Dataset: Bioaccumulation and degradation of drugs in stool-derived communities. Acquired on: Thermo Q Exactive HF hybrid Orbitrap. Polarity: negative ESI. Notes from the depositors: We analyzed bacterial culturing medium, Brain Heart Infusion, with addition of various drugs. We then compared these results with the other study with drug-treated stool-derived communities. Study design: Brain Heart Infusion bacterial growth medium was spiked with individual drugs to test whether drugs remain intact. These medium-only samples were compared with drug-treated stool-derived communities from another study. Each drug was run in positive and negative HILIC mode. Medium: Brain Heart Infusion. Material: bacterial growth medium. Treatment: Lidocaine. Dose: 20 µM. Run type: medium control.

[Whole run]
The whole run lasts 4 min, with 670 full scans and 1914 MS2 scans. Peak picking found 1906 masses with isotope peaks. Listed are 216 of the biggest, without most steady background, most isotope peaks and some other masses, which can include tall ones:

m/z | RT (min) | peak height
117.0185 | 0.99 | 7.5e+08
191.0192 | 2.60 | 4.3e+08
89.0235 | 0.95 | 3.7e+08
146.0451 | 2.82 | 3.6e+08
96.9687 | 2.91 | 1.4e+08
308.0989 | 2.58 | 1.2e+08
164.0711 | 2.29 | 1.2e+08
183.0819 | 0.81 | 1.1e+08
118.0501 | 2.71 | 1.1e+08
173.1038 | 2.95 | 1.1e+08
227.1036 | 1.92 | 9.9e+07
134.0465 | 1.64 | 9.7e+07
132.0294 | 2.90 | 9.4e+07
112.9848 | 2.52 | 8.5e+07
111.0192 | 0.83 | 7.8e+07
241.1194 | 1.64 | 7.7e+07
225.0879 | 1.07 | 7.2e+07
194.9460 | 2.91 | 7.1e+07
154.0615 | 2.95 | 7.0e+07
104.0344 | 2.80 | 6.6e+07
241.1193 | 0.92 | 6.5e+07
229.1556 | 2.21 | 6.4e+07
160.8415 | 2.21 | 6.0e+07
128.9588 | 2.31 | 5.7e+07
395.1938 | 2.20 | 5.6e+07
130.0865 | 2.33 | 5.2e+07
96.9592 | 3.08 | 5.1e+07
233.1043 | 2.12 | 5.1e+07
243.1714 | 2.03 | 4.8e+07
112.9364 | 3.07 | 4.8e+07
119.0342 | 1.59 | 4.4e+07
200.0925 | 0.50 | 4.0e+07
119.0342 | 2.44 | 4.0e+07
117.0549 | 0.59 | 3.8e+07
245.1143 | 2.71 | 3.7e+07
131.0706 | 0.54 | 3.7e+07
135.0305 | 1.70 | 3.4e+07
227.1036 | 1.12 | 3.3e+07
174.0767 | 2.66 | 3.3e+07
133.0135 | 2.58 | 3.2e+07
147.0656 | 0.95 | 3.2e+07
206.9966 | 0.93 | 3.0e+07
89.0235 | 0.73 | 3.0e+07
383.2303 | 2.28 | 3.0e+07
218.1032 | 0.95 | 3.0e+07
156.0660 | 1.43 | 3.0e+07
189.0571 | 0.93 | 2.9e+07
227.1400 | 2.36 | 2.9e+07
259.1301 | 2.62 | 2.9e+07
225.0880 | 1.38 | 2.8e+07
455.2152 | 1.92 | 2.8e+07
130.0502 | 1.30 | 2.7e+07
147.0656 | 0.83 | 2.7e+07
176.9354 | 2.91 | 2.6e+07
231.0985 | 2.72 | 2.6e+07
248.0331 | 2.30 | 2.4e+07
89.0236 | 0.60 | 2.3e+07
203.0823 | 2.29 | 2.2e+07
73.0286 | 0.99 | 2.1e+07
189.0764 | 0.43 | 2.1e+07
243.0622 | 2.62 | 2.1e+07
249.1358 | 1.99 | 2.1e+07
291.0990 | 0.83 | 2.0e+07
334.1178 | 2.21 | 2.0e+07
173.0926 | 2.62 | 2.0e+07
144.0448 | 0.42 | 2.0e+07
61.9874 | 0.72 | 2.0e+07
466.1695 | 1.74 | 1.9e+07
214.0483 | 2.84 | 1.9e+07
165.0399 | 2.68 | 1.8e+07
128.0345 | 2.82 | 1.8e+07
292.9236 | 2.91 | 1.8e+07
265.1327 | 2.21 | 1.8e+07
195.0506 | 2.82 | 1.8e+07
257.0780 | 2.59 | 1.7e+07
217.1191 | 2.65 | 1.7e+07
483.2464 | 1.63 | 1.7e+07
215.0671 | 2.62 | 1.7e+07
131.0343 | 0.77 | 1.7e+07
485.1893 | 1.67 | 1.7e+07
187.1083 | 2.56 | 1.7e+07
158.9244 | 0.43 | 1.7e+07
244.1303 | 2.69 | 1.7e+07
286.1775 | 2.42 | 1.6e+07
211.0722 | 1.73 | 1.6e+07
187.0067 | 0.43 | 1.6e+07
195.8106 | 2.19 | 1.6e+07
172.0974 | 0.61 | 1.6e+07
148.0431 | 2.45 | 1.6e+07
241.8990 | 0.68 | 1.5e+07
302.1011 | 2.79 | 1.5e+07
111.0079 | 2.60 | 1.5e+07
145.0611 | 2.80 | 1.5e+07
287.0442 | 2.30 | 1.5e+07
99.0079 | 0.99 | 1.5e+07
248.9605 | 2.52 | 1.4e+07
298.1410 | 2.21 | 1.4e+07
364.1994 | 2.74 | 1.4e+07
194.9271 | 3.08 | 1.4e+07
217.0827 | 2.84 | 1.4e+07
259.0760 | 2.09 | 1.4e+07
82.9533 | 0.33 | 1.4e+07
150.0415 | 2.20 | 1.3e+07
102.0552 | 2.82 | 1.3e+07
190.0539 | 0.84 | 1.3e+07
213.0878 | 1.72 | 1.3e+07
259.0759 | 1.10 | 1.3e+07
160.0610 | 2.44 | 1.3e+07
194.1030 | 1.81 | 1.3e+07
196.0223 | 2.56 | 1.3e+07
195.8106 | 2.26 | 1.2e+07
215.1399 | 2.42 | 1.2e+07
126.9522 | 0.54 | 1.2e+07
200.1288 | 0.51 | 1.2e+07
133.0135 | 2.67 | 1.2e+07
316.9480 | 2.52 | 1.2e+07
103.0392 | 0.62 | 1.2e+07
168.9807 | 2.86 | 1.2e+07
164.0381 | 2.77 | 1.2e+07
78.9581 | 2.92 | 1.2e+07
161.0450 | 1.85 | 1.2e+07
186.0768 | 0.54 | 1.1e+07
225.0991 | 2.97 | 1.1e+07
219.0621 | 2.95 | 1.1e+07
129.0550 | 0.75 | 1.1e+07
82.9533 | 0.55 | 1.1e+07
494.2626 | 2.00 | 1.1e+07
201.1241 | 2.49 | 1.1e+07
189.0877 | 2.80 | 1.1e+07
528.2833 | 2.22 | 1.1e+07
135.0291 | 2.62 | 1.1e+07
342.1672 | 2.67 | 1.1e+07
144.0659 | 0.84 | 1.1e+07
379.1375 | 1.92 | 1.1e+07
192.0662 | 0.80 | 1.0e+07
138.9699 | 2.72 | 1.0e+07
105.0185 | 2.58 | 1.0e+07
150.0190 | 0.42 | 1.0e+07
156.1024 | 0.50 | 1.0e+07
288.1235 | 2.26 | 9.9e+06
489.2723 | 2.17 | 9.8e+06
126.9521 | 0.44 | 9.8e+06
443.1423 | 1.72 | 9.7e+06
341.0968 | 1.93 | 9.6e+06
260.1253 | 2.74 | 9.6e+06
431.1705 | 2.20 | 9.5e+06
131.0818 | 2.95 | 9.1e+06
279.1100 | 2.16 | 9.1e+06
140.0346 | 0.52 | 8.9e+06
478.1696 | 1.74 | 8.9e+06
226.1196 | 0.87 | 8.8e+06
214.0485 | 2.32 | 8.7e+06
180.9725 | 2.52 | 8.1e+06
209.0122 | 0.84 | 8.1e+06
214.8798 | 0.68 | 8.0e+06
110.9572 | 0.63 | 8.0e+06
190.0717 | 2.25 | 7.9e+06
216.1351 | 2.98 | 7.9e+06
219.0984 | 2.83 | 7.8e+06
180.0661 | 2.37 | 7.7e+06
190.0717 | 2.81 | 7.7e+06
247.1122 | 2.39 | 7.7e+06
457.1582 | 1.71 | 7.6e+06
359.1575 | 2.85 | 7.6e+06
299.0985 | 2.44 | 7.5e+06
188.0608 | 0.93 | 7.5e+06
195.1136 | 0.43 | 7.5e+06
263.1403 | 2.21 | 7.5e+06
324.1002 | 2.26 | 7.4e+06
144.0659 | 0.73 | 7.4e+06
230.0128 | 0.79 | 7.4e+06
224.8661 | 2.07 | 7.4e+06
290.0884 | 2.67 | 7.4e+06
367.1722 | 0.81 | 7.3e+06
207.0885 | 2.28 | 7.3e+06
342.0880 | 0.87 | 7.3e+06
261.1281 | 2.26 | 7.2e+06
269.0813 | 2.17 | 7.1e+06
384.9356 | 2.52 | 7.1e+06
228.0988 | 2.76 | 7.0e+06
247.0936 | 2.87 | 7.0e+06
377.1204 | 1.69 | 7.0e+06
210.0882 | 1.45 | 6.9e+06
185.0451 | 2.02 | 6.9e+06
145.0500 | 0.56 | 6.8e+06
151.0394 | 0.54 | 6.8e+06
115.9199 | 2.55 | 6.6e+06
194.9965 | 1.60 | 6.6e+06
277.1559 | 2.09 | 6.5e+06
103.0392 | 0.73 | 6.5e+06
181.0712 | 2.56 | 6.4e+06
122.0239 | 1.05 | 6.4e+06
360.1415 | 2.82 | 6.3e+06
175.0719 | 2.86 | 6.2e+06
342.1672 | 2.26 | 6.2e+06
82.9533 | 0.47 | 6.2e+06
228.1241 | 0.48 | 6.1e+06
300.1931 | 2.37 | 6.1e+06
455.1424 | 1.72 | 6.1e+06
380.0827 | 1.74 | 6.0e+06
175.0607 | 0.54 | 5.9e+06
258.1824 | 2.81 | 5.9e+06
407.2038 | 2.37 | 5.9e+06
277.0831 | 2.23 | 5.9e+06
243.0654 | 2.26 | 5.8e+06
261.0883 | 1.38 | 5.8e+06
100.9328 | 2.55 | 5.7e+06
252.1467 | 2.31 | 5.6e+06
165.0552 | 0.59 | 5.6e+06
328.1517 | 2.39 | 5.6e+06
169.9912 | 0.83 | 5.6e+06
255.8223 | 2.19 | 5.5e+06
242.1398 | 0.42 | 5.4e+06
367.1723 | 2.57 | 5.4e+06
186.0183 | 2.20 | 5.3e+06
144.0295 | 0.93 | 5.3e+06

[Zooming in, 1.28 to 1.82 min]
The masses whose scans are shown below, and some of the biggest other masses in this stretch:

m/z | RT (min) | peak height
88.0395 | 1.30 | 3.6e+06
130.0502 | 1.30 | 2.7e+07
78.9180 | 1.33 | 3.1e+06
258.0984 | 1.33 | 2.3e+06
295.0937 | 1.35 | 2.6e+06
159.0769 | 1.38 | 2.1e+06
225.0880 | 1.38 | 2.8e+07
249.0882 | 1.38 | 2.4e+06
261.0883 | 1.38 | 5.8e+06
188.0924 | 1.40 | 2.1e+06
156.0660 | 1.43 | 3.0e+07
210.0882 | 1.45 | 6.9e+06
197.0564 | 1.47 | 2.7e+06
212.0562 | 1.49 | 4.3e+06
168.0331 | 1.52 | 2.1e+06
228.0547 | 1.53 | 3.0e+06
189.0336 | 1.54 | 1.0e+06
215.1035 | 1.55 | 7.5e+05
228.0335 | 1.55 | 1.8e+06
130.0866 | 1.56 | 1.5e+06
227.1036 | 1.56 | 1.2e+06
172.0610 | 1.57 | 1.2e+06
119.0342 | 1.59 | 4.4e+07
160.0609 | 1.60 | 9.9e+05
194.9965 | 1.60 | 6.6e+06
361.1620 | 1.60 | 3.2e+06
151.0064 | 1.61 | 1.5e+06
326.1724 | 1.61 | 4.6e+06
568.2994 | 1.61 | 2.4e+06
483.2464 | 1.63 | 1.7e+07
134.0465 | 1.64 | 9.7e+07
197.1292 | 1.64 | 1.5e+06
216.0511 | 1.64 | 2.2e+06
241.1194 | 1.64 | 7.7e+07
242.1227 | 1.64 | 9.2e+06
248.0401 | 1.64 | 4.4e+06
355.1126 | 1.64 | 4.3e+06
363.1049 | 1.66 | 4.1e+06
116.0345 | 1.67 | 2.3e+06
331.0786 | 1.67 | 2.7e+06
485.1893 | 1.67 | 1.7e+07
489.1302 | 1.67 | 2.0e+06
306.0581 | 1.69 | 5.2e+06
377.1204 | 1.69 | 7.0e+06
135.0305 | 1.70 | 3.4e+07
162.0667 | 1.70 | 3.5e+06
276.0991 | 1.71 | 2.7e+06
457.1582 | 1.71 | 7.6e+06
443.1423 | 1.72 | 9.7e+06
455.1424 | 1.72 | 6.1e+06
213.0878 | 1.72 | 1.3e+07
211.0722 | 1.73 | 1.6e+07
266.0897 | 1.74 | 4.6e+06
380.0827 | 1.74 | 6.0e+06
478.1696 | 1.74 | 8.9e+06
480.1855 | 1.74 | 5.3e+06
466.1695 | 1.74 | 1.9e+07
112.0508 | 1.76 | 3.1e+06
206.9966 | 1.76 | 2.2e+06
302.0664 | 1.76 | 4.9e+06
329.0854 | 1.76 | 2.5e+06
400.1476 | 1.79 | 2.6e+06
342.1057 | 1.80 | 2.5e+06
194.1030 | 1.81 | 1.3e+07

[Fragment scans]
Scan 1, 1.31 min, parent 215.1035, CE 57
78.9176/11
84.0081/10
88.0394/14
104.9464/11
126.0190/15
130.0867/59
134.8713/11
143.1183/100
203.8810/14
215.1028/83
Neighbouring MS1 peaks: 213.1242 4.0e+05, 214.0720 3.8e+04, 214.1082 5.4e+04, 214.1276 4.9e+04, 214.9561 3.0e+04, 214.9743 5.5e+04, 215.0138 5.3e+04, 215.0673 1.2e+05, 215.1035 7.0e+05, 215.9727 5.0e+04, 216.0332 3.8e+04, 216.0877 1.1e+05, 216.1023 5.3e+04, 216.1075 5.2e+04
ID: Likely formula C9H16N2O4 ([M-H]-, ion C9H15N2O4-). Likely class: Carboxylic acids and derivatives.
Fragment ions:
- 84.0081: C3H2NO2-
- 88.0394: C3H6NO2-
- 126.0190: C5H4NO3- (loss of C4H11NO)
- 130.0867: C6H12NO2- (loss of C3H3NO2)
- 143.1183: C7H15N2O- (loss of C2O3)
- 215.1028: C9H15N2O4- precursor
Ranked candidates for C9H16N2O4 [M-H]-:
- 2-[(2-formamidoacetyl)amino]-4-methylpentanoic acid, CC(C)CC(NC(=O)CNC=O)C(=O)O 20%
- CCC(C)C(NC(=O)CNC=O)C(=O)O (in silico) 14%
- 2-[(2-formamidoacetyl)-methylamino]-3-methylbutanoic acid, CC(C)C(C(=O)O)N(C)C(=O)CNC=O 5%
- something else 61%

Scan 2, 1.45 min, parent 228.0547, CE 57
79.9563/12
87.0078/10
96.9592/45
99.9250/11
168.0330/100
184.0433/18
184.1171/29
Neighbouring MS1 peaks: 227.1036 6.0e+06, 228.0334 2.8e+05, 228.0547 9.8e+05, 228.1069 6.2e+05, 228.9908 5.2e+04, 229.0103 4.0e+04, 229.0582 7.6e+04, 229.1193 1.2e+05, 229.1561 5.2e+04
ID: Likely formula C4H11NO4S ([M+CH3COO]-, ion C6H14NO6S-). Likely class: Organic sulfuric acids and derivatives. The spectrum may be mixed.
Fragment ions:
- 87.0078: C3H3O3-
- 96.9592: HO4S-
- 168.0330: C4H10NO4S- (loss of C2H4O2)
Ranked candidates for C4H11NO4S [M+CH3COO]-:
- [2-(dimethylamino)ethoxy]sulfonic acid, CN(C)CCOS(=O)(=O)O 10%
- (2-amino-2-methylpropyl) hydrogen sulfate, CC(C)(N)COS(=O)(=O)O 4%
- 2-(ethylamino)ethyl hydrogen sulfate, CCNCCOS(=O)(=O)O 3%
- something else 83%

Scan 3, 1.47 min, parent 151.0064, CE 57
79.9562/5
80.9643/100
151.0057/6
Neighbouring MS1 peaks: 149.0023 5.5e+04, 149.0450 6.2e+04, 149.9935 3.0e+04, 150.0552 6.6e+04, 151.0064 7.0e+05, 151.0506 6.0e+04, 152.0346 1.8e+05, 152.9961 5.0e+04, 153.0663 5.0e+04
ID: Likely formula C4H8O4S ([M-H]-, ion C4H7O4S-).
Fragment ions:
- 80.9643: HO3S- (loss of C4H6O)
- 151.0057: C4H7O4S- precursor
Ranked candidates for C4H8O4S [M-H]-:
- 3-oxobutane-1-sulfonic acid, CC(=O)CCS(=O)(=O)O 8%
- 1-hydroxybut-2-ene-1-sulfonic acid, CC=CC(O)S(=O)(=O)O 4%
- 1-hydroxy-2-methylprop-2-ene-1-sulfonic acid, C=C(C)C(O)S(=O)(=O)O 3%
- something else 85%

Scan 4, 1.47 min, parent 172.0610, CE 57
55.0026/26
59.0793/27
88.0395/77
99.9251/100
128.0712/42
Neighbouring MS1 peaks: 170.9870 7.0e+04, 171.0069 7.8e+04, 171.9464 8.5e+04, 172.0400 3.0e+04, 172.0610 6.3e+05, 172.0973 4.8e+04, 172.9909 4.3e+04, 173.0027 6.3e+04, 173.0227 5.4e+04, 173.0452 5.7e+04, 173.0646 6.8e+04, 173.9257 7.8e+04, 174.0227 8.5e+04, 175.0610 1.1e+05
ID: Tentative composition C7H10NO4-. Some main peaks are unassigned, so the spectrum may be mixed.

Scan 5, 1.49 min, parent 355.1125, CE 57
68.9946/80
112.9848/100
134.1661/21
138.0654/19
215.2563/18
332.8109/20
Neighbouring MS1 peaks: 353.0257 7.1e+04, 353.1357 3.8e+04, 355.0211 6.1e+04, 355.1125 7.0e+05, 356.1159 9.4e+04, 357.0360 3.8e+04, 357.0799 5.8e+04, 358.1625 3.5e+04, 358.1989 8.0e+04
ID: Tentative composition C13H18F3N2O6-. Another ion of the same compound would help confirm this.
Fragment ions:
- 68.9946: CF3-
- 112.9848: C2F3O2-

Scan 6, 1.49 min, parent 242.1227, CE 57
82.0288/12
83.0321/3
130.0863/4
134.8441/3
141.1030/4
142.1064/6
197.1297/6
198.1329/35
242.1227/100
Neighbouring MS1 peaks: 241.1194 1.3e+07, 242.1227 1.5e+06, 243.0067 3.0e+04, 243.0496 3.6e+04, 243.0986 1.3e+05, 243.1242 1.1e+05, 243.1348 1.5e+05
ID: The ion is C11H17N2O4-. The selected precursor is its M+1 isotope peak.

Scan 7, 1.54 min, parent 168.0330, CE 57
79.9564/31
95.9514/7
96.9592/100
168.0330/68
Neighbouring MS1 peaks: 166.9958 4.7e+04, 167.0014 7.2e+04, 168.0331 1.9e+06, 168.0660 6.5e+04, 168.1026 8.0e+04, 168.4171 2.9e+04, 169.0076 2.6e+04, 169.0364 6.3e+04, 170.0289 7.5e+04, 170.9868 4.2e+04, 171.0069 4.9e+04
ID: Elutes with scan 2, and together they fit one molecule, C4H11NO4S, as [M+CH3COO]- there and [M-H]- here. The ion is then C4H10NO4S-.
Fragment ions:
- 96.9592: HO4S- (loss of C4H9N)
- 168.0330: C4H10NO4S- precursor

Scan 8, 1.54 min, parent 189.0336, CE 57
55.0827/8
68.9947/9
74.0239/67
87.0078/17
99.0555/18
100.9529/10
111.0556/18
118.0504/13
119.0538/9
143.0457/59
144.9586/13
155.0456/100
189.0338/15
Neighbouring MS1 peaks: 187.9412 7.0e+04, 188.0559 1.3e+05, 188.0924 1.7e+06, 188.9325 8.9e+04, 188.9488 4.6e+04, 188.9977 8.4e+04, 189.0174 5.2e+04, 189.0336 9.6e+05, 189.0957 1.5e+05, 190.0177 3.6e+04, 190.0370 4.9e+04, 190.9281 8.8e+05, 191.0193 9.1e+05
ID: Likely formula C6H10N2O3S ([M-H]-, ion C6H9N2O3S-). Likely class: Carboxylic acids and derivatives.
Fragment ions:
- 74.0239: C2H4NO2-
- 87.0078: C3H3O3-
- 99.0555: C4H7N2O- (loss of C2H2O2S)
- 111.0556: C5H7N2O- (loss of CH2O2S)
- 118.0504: C4H8NO3- (loss of C2HNS)
- 143.0457: C5H7N2O3- (loss of CH2S)
- 155.0456: C6H7N2O3- (loss of H2S)
- 189.0338: C6H9N2O3S- precursor
Ranked candidates for C6H10N2O3S [M-H]-:
- 2-[[(4R)-1,3-thiazolidine-4-carbonyl]amino]acetic acid, O=C(O)CNC(=O)C1CSCN1 (in silico) 23%
- something else 77%

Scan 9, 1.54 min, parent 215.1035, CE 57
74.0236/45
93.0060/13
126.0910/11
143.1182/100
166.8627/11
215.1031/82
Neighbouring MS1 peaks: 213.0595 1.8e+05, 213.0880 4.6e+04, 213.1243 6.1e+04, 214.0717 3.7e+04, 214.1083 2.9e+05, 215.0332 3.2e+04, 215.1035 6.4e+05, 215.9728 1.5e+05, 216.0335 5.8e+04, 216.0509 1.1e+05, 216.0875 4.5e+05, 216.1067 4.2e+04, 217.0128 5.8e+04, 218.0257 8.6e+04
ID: Likely formula C9H16N2O4 ([M-H]-, ion C9H15N2O4-). Likely class: Carboxylic acids and derivatives.
Fragment ions:
- 74.0236: C2H4NO2-
- 126.0910: C7H12NO- (loss of C2H3NO3)
- 143.1182: C7H15N2O- (loss of C2O3)
- 215.1031: C9H15N2O4- precursor

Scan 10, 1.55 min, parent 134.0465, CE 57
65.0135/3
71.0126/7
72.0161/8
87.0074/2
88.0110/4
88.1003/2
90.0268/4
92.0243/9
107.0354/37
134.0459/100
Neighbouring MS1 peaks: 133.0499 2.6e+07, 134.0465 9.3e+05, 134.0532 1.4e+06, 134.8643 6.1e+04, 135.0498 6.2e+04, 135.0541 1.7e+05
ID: The ion is C5H4N5-. A better scan would help confirm this. The spectrum may be mixed.
Fragment ions:
- 65.0135: C3HN2- (loss of C2H3N3)
- 92.0243: C4H2N3- (loss of CH2N2)
- 107.0354: C4H3N4- (loss of HCN)
- 134.0459: C5H4N5- precursor

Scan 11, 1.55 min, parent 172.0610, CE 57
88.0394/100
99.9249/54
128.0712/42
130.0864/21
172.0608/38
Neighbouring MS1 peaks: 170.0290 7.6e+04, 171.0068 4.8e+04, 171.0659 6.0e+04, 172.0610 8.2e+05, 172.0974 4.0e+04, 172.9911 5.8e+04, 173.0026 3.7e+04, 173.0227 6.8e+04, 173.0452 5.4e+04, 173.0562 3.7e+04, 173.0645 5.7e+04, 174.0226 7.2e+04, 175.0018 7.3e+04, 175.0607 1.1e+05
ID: Likely formula C7H11NO4 ([M-H]-, ion C7H10NO4-).
Fragment ions:
- 88.0394: C3H6NO2- (loss of C4H4O2)
- 128.0712: C6H10NO2- (loss of CO2)
- 172.0608: C7H10NO4- precursor
Ranked candidates for C7H11NO4 [M-H]-:
- 2-(2-oxobutanoylamino)propanoic acid, CCC(=O)C(=O)NC(C)C(=O)O 26%
- something else 74%

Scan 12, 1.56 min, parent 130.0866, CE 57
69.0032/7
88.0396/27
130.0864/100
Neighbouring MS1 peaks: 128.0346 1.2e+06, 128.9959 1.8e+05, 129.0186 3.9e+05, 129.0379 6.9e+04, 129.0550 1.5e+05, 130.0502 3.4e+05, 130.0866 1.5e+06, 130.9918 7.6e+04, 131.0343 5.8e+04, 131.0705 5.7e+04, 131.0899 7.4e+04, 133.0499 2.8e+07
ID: Likely formula C6H13NO2 ([M-H]-, ion C6H12NO2-). A better scan would help confirm this.
Fragment ions:
- 88.0396: C3H6NO2- (loss of C3H6)
- 130.0864: C6H12NO2- precursor

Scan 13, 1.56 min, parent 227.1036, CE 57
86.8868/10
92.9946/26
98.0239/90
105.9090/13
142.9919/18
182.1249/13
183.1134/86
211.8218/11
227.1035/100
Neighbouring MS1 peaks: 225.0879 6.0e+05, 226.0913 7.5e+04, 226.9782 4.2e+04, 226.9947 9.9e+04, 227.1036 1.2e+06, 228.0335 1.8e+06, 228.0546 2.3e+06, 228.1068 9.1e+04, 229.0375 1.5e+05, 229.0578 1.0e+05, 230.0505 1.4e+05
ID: Likely formula C10H16N2O4 ([M-H]-, ion C10H15N2O4-). Likely class: Carboxylic acids and derivatives. A better scan would help confirm this.
Fragment ions:
- 98.0239: C4H4NO2-
- 183.1134: C9H15N2O2- (loss of CO2)
- 227.1035: C10H15N2O4- precursor
Ranked candidates for C10H16N2O4 [M-H]-:
- CC(C)CC(NC(=O)C=CC(N)=O)C(=O)O (in silico) 8%
- 2-[(2,5-dioxopyrrolidin-1-yl)amino]-4-methylpentanoic acid, CC(C)CC(NN1C(=O)CCC1=O)C(=O)O 7%
- something else 85%

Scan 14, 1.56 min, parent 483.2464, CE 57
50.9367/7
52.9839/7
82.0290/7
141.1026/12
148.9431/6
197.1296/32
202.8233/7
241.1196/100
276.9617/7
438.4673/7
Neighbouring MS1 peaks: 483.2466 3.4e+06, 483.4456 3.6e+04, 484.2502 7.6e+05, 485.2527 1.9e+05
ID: Tentative composition C22H35N4O8-.
Fragment ions:
- 82.0290: C4H4NO-
- 141.1026: C7H13N2O-
- 197.1296: C10H17N2O2-

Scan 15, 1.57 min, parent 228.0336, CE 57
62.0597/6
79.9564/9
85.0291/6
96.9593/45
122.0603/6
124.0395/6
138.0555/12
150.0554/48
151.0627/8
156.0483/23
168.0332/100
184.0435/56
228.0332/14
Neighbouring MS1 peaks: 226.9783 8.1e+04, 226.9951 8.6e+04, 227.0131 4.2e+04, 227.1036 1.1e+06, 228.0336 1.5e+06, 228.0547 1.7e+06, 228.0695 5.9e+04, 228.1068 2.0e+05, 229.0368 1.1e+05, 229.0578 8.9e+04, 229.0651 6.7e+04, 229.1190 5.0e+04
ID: Likely formula C9H11NO4S ([M-H]-, ion C9H10NO4S-). The spectrum may be mixed.
Fragment ions:
- 85.0291: C4H5O2-
- 96.9593: HO4S-
- 122.0603: C7H8NO-
- 124.0395: C6H6NO2-
- 138.0555: C7H8NO2- (loss of C2H2O2S)
- 150.0554: C8H8NO2- (loss of CH2O2S)
- 156.0483: C7H10NOS- (loss of C2O3)
- 184.0435: C8H10NO2S- (loss of CO2)
- 228.0332: C9H10NO4S- precursor

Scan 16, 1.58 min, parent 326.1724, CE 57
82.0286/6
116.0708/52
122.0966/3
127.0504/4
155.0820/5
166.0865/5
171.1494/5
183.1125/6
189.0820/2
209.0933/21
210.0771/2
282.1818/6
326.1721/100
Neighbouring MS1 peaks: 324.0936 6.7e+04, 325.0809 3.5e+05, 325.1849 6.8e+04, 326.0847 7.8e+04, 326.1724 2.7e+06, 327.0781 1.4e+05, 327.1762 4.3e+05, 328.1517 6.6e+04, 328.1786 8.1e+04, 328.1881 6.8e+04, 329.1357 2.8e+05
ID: The ion is C15H24N3O5-.
Fragment ions:
- 82.0286: C4H4NO-
- 116.0708: C5H10NO2-
- 122.0966: C8H12N-
- 127.0504: C5H7N2O2-
- 155.0820: C7H11N2O2-
- 166.0865: C9H12NO2-
- 171.1494: C9H19N2O-
- 183.1125: C9H15N2O2-
- 209.0933: C10H13N2O3-
- 210.0771: C10H12NO4-
- 282.1818: C14H24N3O3- (loss of CO2)
- 326.1721: C15H24N3O5- precursor

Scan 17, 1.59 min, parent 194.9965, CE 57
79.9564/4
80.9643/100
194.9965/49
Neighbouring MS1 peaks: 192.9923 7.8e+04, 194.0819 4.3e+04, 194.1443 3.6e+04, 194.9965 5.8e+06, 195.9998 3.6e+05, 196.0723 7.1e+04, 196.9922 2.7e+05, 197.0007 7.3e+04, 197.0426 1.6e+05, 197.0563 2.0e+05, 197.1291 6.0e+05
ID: Likely formula C5H8O6S ([M-H]-, ion C5H7O6S-).
Fragment ions:
- 80.9643: HO3S-
- 194.9965: C5H7O6S- precursor
Ranked candidates for C5H8O6S [M-H]-:
- O=C(O)C(=O)CCCS(=O)(=O)O (in silico) 7%
- 2-oxo-4-sulfopentanoic acid, CC(CC(=O)C(=O)O)S(=O)(=O)O 5%
- COC(=O)C(=O)CCS(=O)(=O)O (in silico) 3%
- something else 85%

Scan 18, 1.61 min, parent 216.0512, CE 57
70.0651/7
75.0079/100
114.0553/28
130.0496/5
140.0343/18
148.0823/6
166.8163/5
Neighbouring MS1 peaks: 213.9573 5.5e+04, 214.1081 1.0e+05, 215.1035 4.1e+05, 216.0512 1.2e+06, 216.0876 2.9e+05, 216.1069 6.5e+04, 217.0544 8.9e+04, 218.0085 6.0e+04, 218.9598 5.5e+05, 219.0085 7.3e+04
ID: Likely formula C8H11NO6 ([M-H]-, ion C8H10NO6-).
Fragment ions:
- 70.0651: C4H8N-
- 75.0079: C2H3O3-
- 114.0553: C5H8NO2-
- 130.0496: C5H8NO3- (loss of C3H2O3)
- 140.0343: C6H6NO3- (loss of C2H4O3)
Ranked candidates for C8H11NO6 [M-H]-:
- O=C(O)COC(=O)N1CCCC1C(=O)O (in silico) 15%
- something else 85%

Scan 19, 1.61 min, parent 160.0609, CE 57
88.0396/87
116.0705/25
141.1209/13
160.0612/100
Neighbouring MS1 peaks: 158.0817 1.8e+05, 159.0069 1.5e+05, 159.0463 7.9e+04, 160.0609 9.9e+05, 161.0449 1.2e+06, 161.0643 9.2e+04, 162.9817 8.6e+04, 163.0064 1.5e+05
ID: Likely formula C6H11NO4 ([M-H]-, ion C6H10NO4-). Likely class: Carboxylic acids and derivatives.
Fragment ions:
- 88.0396: C3H6NO2- (loss of C3H4O2)
- 116.0705: C5H10NO2- (loss of CO2)
- 160.0612: C6H10NO4- precursor
Ranked candidates for C6H11NO4 [M-H]-:
- 3-(2-carboxyethylamino)propanoic acid, O=C(O)CCNCCC(=O)O 36%
- 3-[carboxy(ethyl)amino]propanoic acid, CCN(CCC(=O)O)C(=O)O 9%
- something else 55%

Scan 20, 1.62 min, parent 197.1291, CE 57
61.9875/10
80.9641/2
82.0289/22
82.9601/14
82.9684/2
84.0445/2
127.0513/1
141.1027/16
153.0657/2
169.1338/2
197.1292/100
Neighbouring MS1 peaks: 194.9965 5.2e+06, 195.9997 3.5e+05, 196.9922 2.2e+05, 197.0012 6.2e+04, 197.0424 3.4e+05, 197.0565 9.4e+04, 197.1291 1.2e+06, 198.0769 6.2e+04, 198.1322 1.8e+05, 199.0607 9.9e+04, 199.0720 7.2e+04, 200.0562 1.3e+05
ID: Appears at about the same time as scan 14, whose fragments include this mass, so it may be a piece formed before the scan. From this scan alone: The ion is C10H17N2O2-. Likely class: Carboxylic acids and derivatives.
Fragment ions:
- 82.0289: C4H4NO-
- 84.0445: C4H6NO-
- 127.0513: C5H7N2O2- (loss of C5H10)
- 141.1027: C7H13N2O- (loss of C3H4O)
- 153.0657: C7H9N2O2- (loss of C3H8)
- 169.1338: C9H17N2O- (loss of CO)
- 197.1292: C10H17N2O2- precursor

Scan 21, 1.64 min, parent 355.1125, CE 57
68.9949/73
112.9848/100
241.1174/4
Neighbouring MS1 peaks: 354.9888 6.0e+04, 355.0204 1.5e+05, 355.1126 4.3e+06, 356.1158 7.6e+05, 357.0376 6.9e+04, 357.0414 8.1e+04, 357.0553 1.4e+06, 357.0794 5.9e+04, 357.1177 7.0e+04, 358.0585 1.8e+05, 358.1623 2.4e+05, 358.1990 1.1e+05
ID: Likely formula C11H18N2O4 ([M+CF3COO]-, ion C13H18F3N2O6-). Likely class: Carboxylic acids and derivatives. Another ion of the same compound would help confirm this.
Fragment ions:
- 68.9949: CF3-
- 112.9848: C2F3O2-

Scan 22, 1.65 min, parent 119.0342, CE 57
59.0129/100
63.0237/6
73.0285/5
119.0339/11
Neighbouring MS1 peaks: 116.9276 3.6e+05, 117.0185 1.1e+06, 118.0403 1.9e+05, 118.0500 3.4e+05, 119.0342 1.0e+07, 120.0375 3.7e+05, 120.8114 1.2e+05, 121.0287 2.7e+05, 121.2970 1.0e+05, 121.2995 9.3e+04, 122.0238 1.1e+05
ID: The ion is C4H7O4-.
Fragment ions:
- 59.0129: C2H3O2- (loss of C2H4O2)
- 73.0285: C3H5O2- (loss of CH2O2)
- 119.0339: C4H7O4- precursor

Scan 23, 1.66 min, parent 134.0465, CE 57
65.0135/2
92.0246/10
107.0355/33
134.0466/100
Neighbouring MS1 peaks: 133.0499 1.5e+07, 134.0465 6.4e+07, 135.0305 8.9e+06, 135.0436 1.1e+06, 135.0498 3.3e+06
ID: Adenine, Nc1nc[nH]c2ncnc1-2; C5H5N5, [M-H]-. No standard was run.
Fragment ions:
- 65.0135: C3HN2- (loss of C2H3N3)
- 92.0246: C4H2N3- (loss of CH2N2)
- 107.0355: C4H3N4- (loss of HCN)
- 134.0466: C5H4N5- precursor
Ranked candidates for C5H5N5 [M-H]-:
- Adenine, Nc1nc[nH]c2ncnc1-2 95%
- something else 5%

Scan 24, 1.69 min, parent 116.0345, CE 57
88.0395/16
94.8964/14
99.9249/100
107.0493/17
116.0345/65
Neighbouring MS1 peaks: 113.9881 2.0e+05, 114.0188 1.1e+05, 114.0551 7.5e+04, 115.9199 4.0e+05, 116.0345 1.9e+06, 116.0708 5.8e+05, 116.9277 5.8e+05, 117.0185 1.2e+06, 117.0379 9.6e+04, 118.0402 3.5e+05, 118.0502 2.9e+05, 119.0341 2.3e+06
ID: The ion is C4H6NO3-. A better scan would help confirm this.

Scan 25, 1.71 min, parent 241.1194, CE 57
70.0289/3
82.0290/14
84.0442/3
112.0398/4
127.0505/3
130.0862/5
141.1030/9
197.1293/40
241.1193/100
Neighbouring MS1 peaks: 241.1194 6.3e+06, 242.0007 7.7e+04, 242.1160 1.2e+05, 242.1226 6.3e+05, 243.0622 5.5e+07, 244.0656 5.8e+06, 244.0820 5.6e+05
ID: Appears at about the same time as scan 21, and together they fit one molecule, C11H18N2O4, as [M+CF3COO]- there and [M-H]- here. That would make the ion C11H17N2O4-.
Fragment ions:
- 70.0289: C3H4NO-
- 82.0290: C4H4NO-
- 84.0442: C4H6NO-
- 112.0398: C5H6NO2-
- 127.0505: C5H7N2O2-
- 130.0862: C6H12NO2-
- 141.1030: C7H13N2O-
- 197.1293: C10H17N2O2- (loss of CO2)
- 241.1193: C11H17N2O4- precursor
Ranked candidates for C11H18N2O4 [M-H]-:
- Pyroglutamylleucine, CC(C)CC(NC(=O)C1CCC(=O)N1)C(=O)O 41%
- PyroglutamylIsoleucine, CCC(C)C(NC(=O)C1CCC(=O)N1)C(=O)O 28%
- 2-[(5-oxopyrrolidine-2-carbonyl)amino]hexanoic acid, CCCCC(NC(=O)C1CCC(=O)N1)C(=O)O 5%
- something else 26%

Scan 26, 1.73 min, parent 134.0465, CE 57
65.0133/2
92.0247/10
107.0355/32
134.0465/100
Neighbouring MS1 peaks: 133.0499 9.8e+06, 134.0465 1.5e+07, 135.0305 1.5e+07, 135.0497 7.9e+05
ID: Tentatively Adenine, Nc1nc[nH]c2ncnc1-2 (C5H5N5, [M-H]-). A better scan would help confirm this.
Fragment ions:
- 65.0133: C3HN2- (loss of C2H3N3)
- 92.0247: C4H2N3- (loss of CH2N2)
- 107.0355: C4H3N4- (loss of HCN)
- 134.0465: C5H4N5- precursor
Ranked candidates for C5H5N5 [M-H]-:
- Adenine, Nc1nc[nH]c2ncnc1-2 61%
- something else 39%

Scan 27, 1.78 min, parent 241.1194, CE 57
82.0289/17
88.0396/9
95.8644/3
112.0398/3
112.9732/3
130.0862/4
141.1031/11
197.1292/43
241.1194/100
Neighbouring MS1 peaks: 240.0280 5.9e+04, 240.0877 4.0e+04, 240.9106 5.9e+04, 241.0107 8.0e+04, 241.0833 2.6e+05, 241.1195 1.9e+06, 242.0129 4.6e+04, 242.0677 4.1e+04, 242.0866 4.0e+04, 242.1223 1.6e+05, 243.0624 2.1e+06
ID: Elutes with scan 21, and together they fit one molecule, C11H18N2O4, as [M+CF3COO]- there and [M-H]- here. So this ion is probably C11H17N2O4-.
Fragment ions:
- 82.0289: C4H4NO-
- 88.0396: C3H6NO2-
- 112.0398: C5H6NO2-
- 130.0862: C6H12NO2-
- 141.1031: C7H13N2O-
- 197.1292: C10H17N2O2- (loss of CO2)
- 241.1194: C11H17N2O4- precursor
Ranked candidates for C11H18N2O4 [M-H]-:
- Pyroglutamylleucine, CC(C)CC(NC(=O)C1CCC(=O)N1)C(=O)O 28%
- PyroglutamylIsoleucine, CCC(C)C(NC(=O)C1CCC(=O)N1)C(=O)O 10%
- something else 62%

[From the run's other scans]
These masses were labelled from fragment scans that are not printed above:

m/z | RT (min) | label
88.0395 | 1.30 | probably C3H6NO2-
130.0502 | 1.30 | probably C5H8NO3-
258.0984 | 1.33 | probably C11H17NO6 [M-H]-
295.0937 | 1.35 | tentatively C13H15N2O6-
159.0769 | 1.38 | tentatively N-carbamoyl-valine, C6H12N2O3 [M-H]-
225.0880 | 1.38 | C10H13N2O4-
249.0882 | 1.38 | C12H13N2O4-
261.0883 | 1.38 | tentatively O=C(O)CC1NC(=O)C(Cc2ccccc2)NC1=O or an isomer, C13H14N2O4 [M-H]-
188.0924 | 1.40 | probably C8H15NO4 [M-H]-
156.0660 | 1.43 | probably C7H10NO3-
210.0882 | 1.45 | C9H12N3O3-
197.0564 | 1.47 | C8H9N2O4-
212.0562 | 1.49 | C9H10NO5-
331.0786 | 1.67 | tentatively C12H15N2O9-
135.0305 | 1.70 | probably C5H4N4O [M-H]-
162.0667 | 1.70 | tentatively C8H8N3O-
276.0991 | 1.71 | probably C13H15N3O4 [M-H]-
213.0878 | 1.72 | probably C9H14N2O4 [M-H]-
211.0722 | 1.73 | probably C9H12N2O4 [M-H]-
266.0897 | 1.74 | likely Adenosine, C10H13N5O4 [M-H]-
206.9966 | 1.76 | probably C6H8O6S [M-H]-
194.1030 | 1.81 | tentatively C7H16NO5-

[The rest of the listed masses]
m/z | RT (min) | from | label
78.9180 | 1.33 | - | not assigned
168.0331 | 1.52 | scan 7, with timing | probably [M-H]- of the molecule that gives 228.0547 (C4H11NO4S)
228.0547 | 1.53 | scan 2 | probably C4H11NO4S [M+CH3COO]- (the spectrum may be mixed)
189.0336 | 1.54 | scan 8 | probably C6H10N2O3S [M-H]-
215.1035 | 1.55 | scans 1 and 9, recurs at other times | probably C9H16N2O4 [M-H]- (perhaps background, or a peak's tail)
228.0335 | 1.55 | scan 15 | probably C9H11NO4S [M-H]- (the spectrum may be mixed)
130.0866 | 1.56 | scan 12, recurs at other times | probably C6H13NO2 [M-H]- (perhaps background, or a peak's tail)
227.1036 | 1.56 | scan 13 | probably C10H16N2O4 [M-H]-
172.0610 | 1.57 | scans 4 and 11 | probably C7H11NO4 [M-H]-
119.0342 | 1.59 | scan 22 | C4H7O4-
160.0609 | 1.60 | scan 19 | probably C6H11NO4 [M-H]-
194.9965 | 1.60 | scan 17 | probably C5H8O6S [M-H]-
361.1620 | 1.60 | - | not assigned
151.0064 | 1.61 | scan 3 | probably C4H8O4S [M-H]-
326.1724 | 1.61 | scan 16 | C15H24N3O5-
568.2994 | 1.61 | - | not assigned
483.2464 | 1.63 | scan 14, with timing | probably [2M-H]- of the molecule that gives 241.1194 (C11H18N2O4)
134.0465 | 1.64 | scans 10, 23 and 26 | Adenine, C5H5N5 [M-H]-
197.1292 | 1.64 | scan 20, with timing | C10H17N2O2-, probably an in-source fragment of the molecule that gives 241.1194 (C11H18N2O4)
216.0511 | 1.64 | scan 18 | probably C8H11NO6 [M-H]-
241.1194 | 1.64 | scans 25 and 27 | probably C11H18N2O4 [M-H]-
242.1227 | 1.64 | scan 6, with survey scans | probably an isotope peak of 241.1194
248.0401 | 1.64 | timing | probably [M+CF3COO]- of the molecule that gives 134.0465 (Adenine)
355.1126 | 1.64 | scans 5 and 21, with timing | probably [M+CF3COO]- of the molecule that gives 241.1194 (C11H18N2O4)
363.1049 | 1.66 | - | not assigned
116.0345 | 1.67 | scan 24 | probably C4H6NO3-
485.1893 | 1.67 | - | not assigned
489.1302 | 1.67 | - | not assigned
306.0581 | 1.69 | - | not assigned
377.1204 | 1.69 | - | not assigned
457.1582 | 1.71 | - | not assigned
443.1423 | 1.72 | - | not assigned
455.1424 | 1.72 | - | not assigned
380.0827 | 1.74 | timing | probably [M+CF3COO]- of the molecule that gives 266.0897 (likely Adenosine)
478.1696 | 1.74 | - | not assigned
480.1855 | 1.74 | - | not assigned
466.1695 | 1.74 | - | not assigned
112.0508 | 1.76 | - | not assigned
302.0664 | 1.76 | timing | probably [M+Cl]- of the molecule that gives 266.0897 (likely Adenosine)
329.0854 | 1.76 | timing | probably [M+NO3]- of the molecule that gives 266.0897 (likely Adenosine)
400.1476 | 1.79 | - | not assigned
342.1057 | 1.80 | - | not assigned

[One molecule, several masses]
- At 1.53 min, 2 masses probably come from one molecule, C4H11NO4S: 228.0547 [M+CH3COO]- and 168.0331 [M-H]-.
- At 1.64 min, 2 masses probably come from one molecule, Adenine (C5H5N5): 134.0465 [M-H]- and 248.0401 [M+CF3COO]-.
- At 1.64 min, 4 masses probably come from one molecule, C11H18N2O4: 241.1194 [M-H]-, 355.1126 [M+CF3COO]-, 483.2464 [2M-H]- and 197.1292 fragment.
- At 1.74 min, 4 masses probably come from one molecule, likely Adenosine (C10H13N5O4): 266.0897 [M-H]-, 302.0664 [M+Cl]-, 329.0854 [M+NO3]- and 380.0827 [M+CF3COO]-.